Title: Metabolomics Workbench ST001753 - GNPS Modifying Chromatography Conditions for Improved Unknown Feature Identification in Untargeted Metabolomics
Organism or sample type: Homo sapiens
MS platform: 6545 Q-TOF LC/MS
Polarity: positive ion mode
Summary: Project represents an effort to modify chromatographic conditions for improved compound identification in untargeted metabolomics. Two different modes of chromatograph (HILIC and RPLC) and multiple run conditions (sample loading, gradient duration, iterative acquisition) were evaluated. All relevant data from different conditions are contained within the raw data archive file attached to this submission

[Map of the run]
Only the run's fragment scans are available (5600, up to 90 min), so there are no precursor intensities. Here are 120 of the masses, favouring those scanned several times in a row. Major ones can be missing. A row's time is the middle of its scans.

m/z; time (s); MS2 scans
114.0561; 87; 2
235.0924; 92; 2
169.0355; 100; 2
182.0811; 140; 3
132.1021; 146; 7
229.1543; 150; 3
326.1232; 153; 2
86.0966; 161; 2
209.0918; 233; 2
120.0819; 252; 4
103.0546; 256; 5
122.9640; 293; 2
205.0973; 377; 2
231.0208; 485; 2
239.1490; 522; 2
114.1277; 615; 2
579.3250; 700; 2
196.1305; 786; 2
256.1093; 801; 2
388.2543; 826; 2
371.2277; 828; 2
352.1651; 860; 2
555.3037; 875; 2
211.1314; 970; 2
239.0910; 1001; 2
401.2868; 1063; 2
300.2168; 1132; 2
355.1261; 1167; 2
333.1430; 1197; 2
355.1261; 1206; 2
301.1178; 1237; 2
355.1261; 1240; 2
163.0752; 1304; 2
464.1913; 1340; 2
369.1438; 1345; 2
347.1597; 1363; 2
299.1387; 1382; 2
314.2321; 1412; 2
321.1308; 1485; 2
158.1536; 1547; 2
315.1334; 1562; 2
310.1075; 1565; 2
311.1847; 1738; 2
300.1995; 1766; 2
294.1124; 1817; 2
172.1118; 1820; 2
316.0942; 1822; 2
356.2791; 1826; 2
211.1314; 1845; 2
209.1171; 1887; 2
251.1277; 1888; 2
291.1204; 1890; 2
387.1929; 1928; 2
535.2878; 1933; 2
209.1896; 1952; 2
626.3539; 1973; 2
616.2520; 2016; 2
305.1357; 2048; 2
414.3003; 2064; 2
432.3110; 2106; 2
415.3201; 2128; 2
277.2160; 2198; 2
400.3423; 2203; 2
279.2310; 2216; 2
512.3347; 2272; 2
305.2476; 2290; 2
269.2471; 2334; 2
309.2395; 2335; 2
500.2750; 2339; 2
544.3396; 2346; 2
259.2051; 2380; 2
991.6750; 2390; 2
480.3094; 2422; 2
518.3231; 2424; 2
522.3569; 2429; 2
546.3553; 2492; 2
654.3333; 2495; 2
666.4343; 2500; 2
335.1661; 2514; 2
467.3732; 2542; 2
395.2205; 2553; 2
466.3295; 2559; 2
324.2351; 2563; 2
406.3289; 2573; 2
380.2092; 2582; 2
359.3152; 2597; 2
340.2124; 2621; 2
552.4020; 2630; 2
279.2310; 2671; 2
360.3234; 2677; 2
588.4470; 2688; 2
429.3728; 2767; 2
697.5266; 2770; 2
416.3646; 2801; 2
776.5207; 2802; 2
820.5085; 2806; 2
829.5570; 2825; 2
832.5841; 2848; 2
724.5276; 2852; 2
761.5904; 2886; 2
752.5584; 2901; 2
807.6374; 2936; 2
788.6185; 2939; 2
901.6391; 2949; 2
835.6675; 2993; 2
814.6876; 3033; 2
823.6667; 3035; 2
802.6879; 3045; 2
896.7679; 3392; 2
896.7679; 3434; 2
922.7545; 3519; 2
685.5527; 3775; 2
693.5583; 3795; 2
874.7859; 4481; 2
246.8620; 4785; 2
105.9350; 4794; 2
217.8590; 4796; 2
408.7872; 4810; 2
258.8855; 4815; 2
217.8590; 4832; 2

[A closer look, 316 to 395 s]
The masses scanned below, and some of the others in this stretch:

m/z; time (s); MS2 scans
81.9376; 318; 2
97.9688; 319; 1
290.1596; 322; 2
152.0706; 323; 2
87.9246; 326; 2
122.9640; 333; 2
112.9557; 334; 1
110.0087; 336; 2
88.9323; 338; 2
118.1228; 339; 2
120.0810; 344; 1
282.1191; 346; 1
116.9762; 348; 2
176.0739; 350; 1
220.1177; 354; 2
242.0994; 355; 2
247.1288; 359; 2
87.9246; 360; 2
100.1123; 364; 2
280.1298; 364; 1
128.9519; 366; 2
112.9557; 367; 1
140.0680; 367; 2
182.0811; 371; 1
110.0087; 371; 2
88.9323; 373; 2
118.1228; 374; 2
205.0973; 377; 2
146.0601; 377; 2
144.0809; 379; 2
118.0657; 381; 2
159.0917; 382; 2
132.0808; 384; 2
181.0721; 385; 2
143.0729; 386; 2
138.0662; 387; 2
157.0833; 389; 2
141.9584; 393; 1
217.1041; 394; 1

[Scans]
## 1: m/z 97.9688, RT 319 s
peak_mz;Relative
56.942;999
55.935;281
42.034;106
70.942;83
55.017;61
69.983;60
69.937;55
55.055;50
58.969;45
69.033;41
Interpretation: Likely inorganic or metal-containing ion. Confidence 0.80.

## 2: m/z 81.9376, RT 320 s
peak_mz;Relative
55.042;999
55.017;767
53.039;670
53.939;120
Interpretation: Likely inorganic or metal-containing ion. This scan alone may not settle the call. Confidence 0.78.

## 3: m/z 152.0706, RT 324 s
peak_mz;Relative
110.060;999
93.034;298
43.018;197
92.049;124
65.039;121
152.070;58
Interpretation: Tentatively Acetaminophen, CC(=O)Nc1ccc(O)cc1 (C8H9NO2, [M+H]+). Confidence 0.61.
Fragment ions:
m/z 43.018 C2H3O+
m/z 65.039 C5H5+ (C3H5NO2 lost)
m/z 92.049 C6H6N+ (C2H4O2 lost)
m/z 93.034 C6H5O+ (C2H5NO lost)
m/z 110.060 C6H8NO+ (C2H2O lost)
m/z 152.070 C8H10NO2+ precursor
Structure candidates for C8H9NO2 [M+H]+, most likely first:
Acetaminophen, CC(=O)Nc1ccc(O)cc1: 0.61
other: 0.39

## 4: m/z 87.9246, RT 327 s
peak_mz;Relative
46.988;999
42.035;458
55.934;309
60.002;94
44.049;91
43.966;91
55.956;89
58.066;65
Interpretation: Likely inorganic or metal-containing ion. Confidence 0.80.

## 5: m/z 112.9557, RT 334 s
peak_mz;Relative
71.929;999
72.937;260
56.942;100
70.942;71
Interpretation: Likely inorganic or metal-containing ion. Confidence 0.80.

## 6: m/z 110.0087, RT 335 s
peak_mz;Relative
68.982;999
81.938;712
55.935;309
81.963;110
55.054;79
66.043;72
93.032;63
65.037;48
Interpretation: Likely inorganic or metal-containing ion. Confidence 0.80.

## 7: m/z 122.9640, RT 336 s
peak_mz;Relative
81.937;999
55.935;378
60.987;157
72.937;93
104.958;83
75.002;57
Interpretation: Likely inorganic or metal-containing ion. Confidence 0.80.

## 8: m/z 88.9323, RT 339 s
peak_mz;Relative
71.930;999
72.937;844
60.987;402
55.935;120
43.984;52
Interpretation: Likely inorganic or metal-containing ion. Confidence 0.80.

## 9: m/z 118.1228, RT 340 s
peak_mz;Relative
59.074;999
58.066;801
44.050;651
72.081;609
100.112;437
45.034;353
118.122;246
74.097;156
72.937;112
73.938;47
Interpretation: Likely N,N-Diethylethanolamine, CCN(CC)CCO (C6H15NO, [M+H]+). Confidence 0.80. Class: Organonitrogen compounds.
Fragment ions:
m/z 44.050 C2H6N+ (C4H10O lost)
m/z 45.034 C2H5O+ (C4H11N lost)
m/z 58.066 C3H8N+ (C3H8O lost)
m/z 72.081 C4H10N+ (C2H6O lost)
m/z 74.097 C4H12N+ (C2H4O lost)
m/z 100.112 C6H14N+ (H2O lost)
m/z 118.122 C6H16NO+ precursor
Structure candidates for C6H15NO [M+H]+, most likely first:
N,N-Diethylethanolamine, CCN(CC)CCO: 0.80
other: 0.20

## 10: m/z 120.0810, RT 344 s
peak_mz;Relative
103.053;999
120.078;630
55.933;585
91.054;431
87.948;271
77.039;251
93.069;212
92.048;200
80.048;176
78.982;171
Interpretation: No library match. Formula: undetermined. Neutral losses: HCN to 93.069. Small ions: 91.054 C7H7+, 77.039 C6H5+. Commonly read as 91.054 (benzyl or tropylium), though other structures fit.

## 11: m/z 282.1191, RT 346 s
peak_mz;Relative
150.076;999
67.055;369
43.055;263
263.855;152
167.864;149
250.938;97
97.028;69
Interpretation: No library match. Candidate ion formulas, none certain: C10H20NO8+, score 0.36. Neutral losses: C5H8O4 to 150.076. Small ions: 67.055 C5H7+, 43.055 C3H7+.

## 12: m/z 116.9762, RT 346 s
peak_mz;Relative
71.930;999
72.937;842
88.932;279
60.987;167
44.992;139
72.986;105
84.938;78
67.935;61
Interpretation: Likely inorganic or metal-containing ion. Confidence 0.80.

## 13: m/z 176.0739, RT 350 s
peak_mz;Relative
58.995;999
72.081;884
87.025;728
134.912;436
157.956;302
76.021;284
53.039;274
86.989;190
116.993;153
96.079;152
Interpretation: C7H14NO2S+; most likely C7H13NO2S as [M+H]+. No structure assigned. Confidence 0.89. Class: Carboxylic acids and derivatives.
Fragment ions:
m/z 53.039 C4H5+
m/z 58.995 C2H3S+
m/z 72.081 C4H10N+
m/z 76.021 C2H6NS+
m/z 86.989 C3H3OS+ (C4H11NO lost)
m/z 87.025 C4H7S+ (C3H7NO2 lost)
Structure candidates for C7H13NO2S [M+H]+, most likely first:
2-propyl-1,3-thiazolidine-4-carboxylic acid, CCCC1NC(C(=O)O)CS1: 0.10
other: 0.90

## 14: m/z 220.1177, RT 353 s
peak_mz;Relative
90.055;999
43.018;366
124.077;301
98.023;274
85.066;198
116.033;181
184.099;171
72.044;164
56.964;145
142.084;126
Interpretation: Likely pantothenic acid, CC(C)(CO)C(O)C(=O)NCCC(=O)O (C9H17NO5, [M+H]+). Confidence 0.83.
Fragment ions:
m/z 43.018 C2H3O+
m/z 72.044 C3H6NO+
m/z 85.066 C5H9O+
m/z 90.055 C3H8NO2+
m/z 98.023 C4H4NO2+
Structure candidates for C9H17NO5 [M+H]+, most likely first:
pantothenic acid, CC(C)(CO)C(O)C(=O)NCCC(=O)O: 0.83
other: 0.17

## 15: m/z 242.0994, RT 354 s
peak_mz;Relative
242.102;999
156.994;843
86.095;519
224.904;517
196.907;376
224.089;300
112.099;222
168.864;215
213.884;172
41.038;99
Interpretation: Elutes with scan 14, and together they fit one molecule, C9H17NO5, as [M+H]+ there and [M+Na]+ here. Without that clue: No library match. Formula: undetermined. Neutral losses: H2O to 224.089. Small ions: 41.038 C3H5+.

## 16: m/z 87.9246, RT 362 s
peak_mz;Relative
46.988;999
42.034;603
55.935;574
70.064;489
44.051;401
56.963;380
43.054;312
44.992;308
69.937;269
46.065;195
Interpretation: Likely inorganic or metal-containing ion. Confidence 0.80.

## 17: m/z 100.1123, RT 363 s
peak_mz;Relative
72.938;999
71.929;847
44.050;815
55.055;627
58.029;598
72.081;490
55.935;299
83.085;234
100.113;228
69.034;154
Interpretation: C6H14N+; most likely C6H13N as [M+H]+. No structure assigned. Much of the strong signal is not assigned to this ion.

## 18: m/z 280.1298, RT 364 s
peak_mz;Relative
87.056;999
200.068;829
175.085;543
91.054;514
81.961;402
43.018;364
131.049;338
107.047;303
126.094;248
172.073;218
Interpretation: Tentatively asparaginyl-phenylalanine, NC(=O)CC(N)C(=O)NC(Cc1ccccc1)C(=O)O or a related isomer (C13H17N3O4, [M+H]+). Confidence 0.53. Class: Carboxylic acids and derivatives.
Fragment ions:
m/z 43.018 C2H3O+
m/z 87.056 C3H7N2O+
m/z 91.054 C7H7+
m/z 131.049 C9H7O+
m/z 200.068 C7H10N3O4+ (C6H8 lost)

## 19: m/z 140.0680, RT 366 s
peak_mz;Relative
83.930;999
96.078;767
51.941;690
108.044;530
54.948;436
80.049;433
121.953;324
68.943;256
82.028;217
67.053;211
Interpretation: Likely inorganic or metal-containing ion. This scan alone may not settle the call. Confidence 0.78.

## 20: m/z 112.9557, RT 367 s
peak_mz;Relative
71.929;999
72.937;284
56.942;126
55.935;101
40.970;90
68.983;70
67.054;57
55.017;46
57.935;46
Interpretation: Likely inorganic or metal-containing ion. Confidence 0.80.

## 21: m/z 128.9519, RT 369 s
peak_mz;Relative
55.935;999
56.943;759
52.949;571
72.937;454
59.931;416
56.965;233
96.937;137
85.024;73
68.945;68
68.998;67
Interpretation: Likely inorganic or metal-containing ion. Confidence 0.80.

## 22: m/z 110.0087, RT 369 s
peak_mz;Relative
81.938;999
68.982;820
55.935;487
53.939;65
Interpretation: Likely inorganic or metal-containing ion. Confidence 0.80.

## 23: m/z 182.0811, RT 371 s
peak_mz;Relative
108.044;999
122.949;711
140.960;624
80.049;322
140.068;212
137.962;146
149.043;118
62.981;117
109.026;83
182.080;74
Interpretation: C9H12NO3+; most likely C9H11NO3 as [M+H]+. No structure assigned. Much of the strong signal is not assigned to this ion.

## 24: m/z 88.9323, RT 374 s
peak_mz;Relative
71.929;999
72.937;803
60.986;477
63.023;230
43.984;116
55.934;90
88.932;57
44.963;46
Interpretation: Likely inorganic or metal-containing ion. Confidence 0.80.

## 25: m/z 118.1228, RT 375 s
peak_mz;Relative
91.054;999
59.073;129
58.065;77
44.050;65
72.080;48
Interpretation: Composition C6H16NO+; not identified further.

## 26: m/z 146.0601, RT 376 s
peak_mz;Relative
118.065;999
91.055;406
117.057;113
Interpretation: Composition C9H8NO+; not identified further. Possibly formed in the source. Confidence 1.00.
Fragment ions:
m/z 91.055 C7H7+ (C2HNO lost)
m/z 118.065 C8H8N+ (CO lost)

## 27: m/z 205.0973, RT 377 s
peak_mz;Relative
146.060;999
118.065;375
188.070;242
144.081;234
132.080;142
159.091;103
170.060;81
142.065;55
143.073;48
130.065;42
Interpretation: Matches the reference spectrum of Tryptophan. Formula C11H12N2O2, ion [M+H]+, structure NC(Cc1c[nH]c2ccccc12)C(=O)O. Class: Organoheterocyclic compounds > Indoles and derivatives.
Fragment ions:
m/z 118.065 C8H8N+ (*c1c[nH]c2ccccc12)
m/z 130.065 C9H8N+ indolylmethyl (quinolinium)
m/z 132.080 C9H10N+ (*Cc1c[nH]c2ccccc12)
m/z 142.065 C10H8N+ (CH5NO2 lost)
m/z 144.081 C10H10N+ (CH3NO2 lost)
m/z 146.060 C9H8NO+ (C2H5NO lost)
m/z 159.091 C10H11N2+ tryptophan immonium
m/z 170.060 C11H8NO+ (H2O + NH3 lost)
m/z 188.070 C11H10NO2+ (NH3 lost)

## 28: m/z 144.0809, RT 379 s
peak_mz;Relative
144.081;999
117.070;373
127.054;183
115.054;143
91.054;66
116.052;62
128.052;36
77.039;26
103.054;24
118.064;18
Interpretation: Composition C10H10N+; not identified further. Possibly formed in the source. Confidence 1.00.
Fragment ions:
m/z 77.039 C6H5+ (C4H5N lost)
m/z 91.054 C7H7+ (C3H3N lost)
m/z 103.054 C8H7+ (C2H3N lost)
m/z 115.054 C9H7+ (CH3N lost)
m/z 117.070 C9H9+ (HCN lost)
m/z 118.064 C8H8N+ (C2H2 lost)
m/z 127.054 C10H7+ (NH3 lost)
m/z 144.081 C10H10N+ precursor

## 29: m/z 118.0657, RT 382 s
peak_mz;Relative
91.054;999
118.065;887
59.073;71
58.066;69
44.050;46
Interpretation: Composition C8H8N+; not identified further. Confidence 1.00. Class: Indoles and derivatives.
Fragment ions:
m/z 91.054 C7H7+ (HCN lost)
m/z 118.065 C8H8N+ precursor

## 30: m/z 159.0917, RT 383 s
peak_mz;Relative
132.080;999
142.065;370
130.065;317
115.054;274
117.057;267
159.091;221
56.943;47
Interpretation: C10H11N2+; most likely C10H10N2 as [M+H]+. No structure assigned. Confidence 0.80.
Fragment ions:
m/z 115.054 C9H7+ (CH4N2 lost)
m/z 130.065 C9H8N+ (CH3N lost)
m/z 132.080 C9H10N+ (HCN lost)
m/z 142.065 C10H8N+ (NH3 lost)
m/z 159.091 C10H11N2+ precursor
Structure candidates for C10H10N2 [M+H]+, most likely first:
1,2,3,4-tetrahydropyrrolo[2,3-b]indole, c1ccc2c3c([nH]c2c1)NCC3: 0.10
other: 0.90

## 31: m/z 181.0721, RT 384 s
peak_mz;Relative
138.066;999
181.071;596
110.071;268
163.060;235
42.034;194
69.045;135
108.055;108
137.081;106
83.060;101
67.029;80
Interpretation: Comes out with scan 30, and the two masses fit one molecule, C10H10N2, as [M+H]+ there and [M+Na]+ here. Without that clue: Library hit: Theobromine; C7H8N4O2; [M+H]+; Cn1cnc2c1c(=O)[nH]c(=O)n2C. Belongs to Organoheterocyclic compounds > Imidazopyrimidines.
Fragment ions:
m/z 67.029 C3H3N2+
m/z 69.045 C3H5N2+
m/z 83.060 C4H7N2+ (C3H2N2O2 lost)
m/z 108.055 C5H6N3+ (C2H3NO2 lost)
m/z 110.071 C5H8N3+ (C2HNO2 lost)
m/z 137.081 C6H9N4+ (CO2 lost)
m/z 138.066 C6H8N3O+ (HNCO lost)
m/z 163.060 C7H7N4O+ (H2O lost)
m/z 181.071 C7H9N4O2+ precursor

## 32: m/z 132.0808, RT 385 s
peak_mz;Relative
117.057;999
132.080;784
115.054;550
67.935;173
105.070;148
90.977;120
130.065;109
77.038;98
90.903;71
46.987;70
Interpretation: Composition C9H10N+; not identified further. Confidence 1.00.
Fragment ions:
m/z 77.038 C6H5+ (C3H5N lost)
m/z 105.070 C8H9+ (HCN lost)
m/z 115.054 C9H7+ (NH3 lost)
m/z 132.080 C9H10N+ precursor

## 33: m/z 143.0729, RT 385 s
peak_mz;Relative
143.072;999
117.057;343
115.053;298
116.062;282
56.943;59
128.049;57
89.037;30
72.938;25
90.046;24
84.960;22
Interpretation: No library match. Formula: undetermined. Neutral losses: HCN to 116.062. Small ions: 128.049 C9H6N+.

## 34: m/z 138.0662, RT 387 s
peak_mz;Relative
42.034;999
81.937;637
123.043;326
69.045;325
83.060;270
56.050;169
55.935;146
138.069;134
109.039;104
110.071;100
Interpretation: Composition C6H8N3O+; not identified further. Possibly formed in the source. Confidence 1.00.
Fragment ions:
m/z 42.034 C2H4N+ (C4H4N2O lost)
m/z 56.050 C3H6N+ (C3H2N2O lost)
m/z 69.045 C3H5N2+ (C3H3NO lost)
m/z 83.060 C4H7N2+ (C2HNO lost)
m/z 109.039 C5H5N2O+ (CH3N lost)
m/z 110.071 C5H8N3+ (CO lost)

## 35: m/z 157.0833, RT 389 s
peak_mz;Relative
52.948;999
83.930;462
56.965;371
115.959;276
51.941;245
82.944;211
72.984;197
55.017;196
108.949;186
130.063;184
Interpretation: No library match. Formula: undetermined.

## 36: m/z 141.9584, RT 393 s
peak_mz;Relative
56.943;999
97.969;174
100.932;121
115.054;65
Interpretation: Likely inorganic or metal-containing ion. Confidence 0.80.

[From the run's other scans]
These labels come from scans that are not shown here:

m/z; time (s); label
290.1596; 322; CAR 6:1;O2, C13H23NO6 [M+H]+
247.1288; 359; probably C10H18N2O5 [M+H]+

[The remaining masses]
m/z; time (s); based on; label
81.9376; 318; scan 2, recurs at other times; probably an inorganic or metal-containing ion (perhaps background, or a peak's tail)
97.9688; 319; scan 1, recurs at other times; probably an inorganic or metal-containing ion (perhaps background, or a peak's tail)
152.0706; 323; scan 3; tentatively Acetaminophen, C8H9NO2 [M+H]+
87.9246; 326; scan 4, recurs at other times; probably an inorganic or metal-containing ion (perhaps background, or a peak's tail)
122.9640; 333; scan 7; probably an inorganic or metal-containing ion
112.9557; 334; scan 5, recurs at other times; probably an inorganic or metal-containing ion (perhaps background, or a peak's tail)
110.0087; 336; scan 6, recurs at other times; probably an inorganic or metal-containing ion (perhaps background, or a peak's tail)
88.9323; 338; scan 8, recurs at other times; probably an inorganic or metal-containing ion (perhaps background, or a peak's tail)
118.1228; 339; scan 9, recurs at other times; likely N,N-Diethylethanolamine, C6H15NO [M+H]+, usually a lab contaminant (perhaps background, or a peak's tail)
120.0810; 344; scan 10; unknown
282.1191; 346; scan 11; unknown
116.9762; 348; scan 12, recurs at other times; probably an inorganic or metal-containing ion (perhaps background, or a peak's tail)
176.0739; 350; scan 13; probably C7H13NO2S [M+H]+
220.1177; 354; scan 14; likely pantothenic acid, C9H17NO5 [M+H]+
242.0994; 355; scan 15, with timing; probably [M+Na]+ of the molecule that gives 220.1177 (likely pantothenic acid)
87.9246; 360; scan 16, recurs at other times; probably an inorganic or metal-containing ion (perhaps background, or a peak's tail)
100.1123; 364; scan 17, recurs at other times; probably C6H13N [M+H]+ (the spectrum may be mixed) (perhaps background, or a peak's tail)
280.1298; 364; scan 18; tentatively asparaginyl-phenylalanine or an isomer, C13H17N3O4 [M+H]+
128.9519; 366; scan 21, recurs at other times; probably an inorganic or metal-containing ion (perhaps background, or a peak's tail)
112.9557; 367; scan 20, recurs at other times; probably an inorganic or metal-containing ion (perhaps background, or a peak's tail)
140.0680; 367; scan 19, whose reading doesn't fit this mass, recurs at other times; unknown (perhaps background, or a peak's tail)
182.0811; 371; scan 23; probably C9H11NO3 [M+H]+ (the spectrum may be mixed)
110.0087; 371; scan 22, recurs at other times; probably an inorganic or metal-containing ion (perhaps background, or a peak's tail)
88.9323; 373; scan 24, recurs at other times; probably an inorganic or metal-containing ion (perhaps background, or a peak's tail)
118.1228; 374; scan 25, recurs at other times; probably C6H16NO+ (perhaps background, or a peak's tail)
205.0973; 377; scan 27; putatively Tryptophan, C11H12N2O2 [M+H]+
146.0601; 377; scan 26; C9H8NO+
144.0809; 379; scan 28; C10H10N+
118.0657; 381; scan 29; C8H8N+
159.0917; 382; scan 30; probably C10H10N2 [M+H]+
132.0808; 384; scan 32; C9H10N+
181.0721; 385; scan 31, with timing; putatively Theobromine, C7H8N4O2 [M+H]+, though it may just be [M+Na]+ of the molecule that gives 159.0917 (C10H10N2)
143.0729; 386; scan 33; unknown
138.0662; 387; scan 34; C6H8N3O+
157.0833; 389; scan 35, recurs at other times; unknown (perhaps background, or a peak's tail)
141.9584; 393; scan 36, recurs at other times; probably an inorganic or metal-containing ion (perhaps background, or a peak's tail)
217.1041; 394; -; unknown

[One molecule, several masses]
- At 354 s, 2 masses probably come from one molecule, likely pantothenic acid (C9H17NO5): 220.1177 [M+H]+ and 242.0994 [M+Na]+.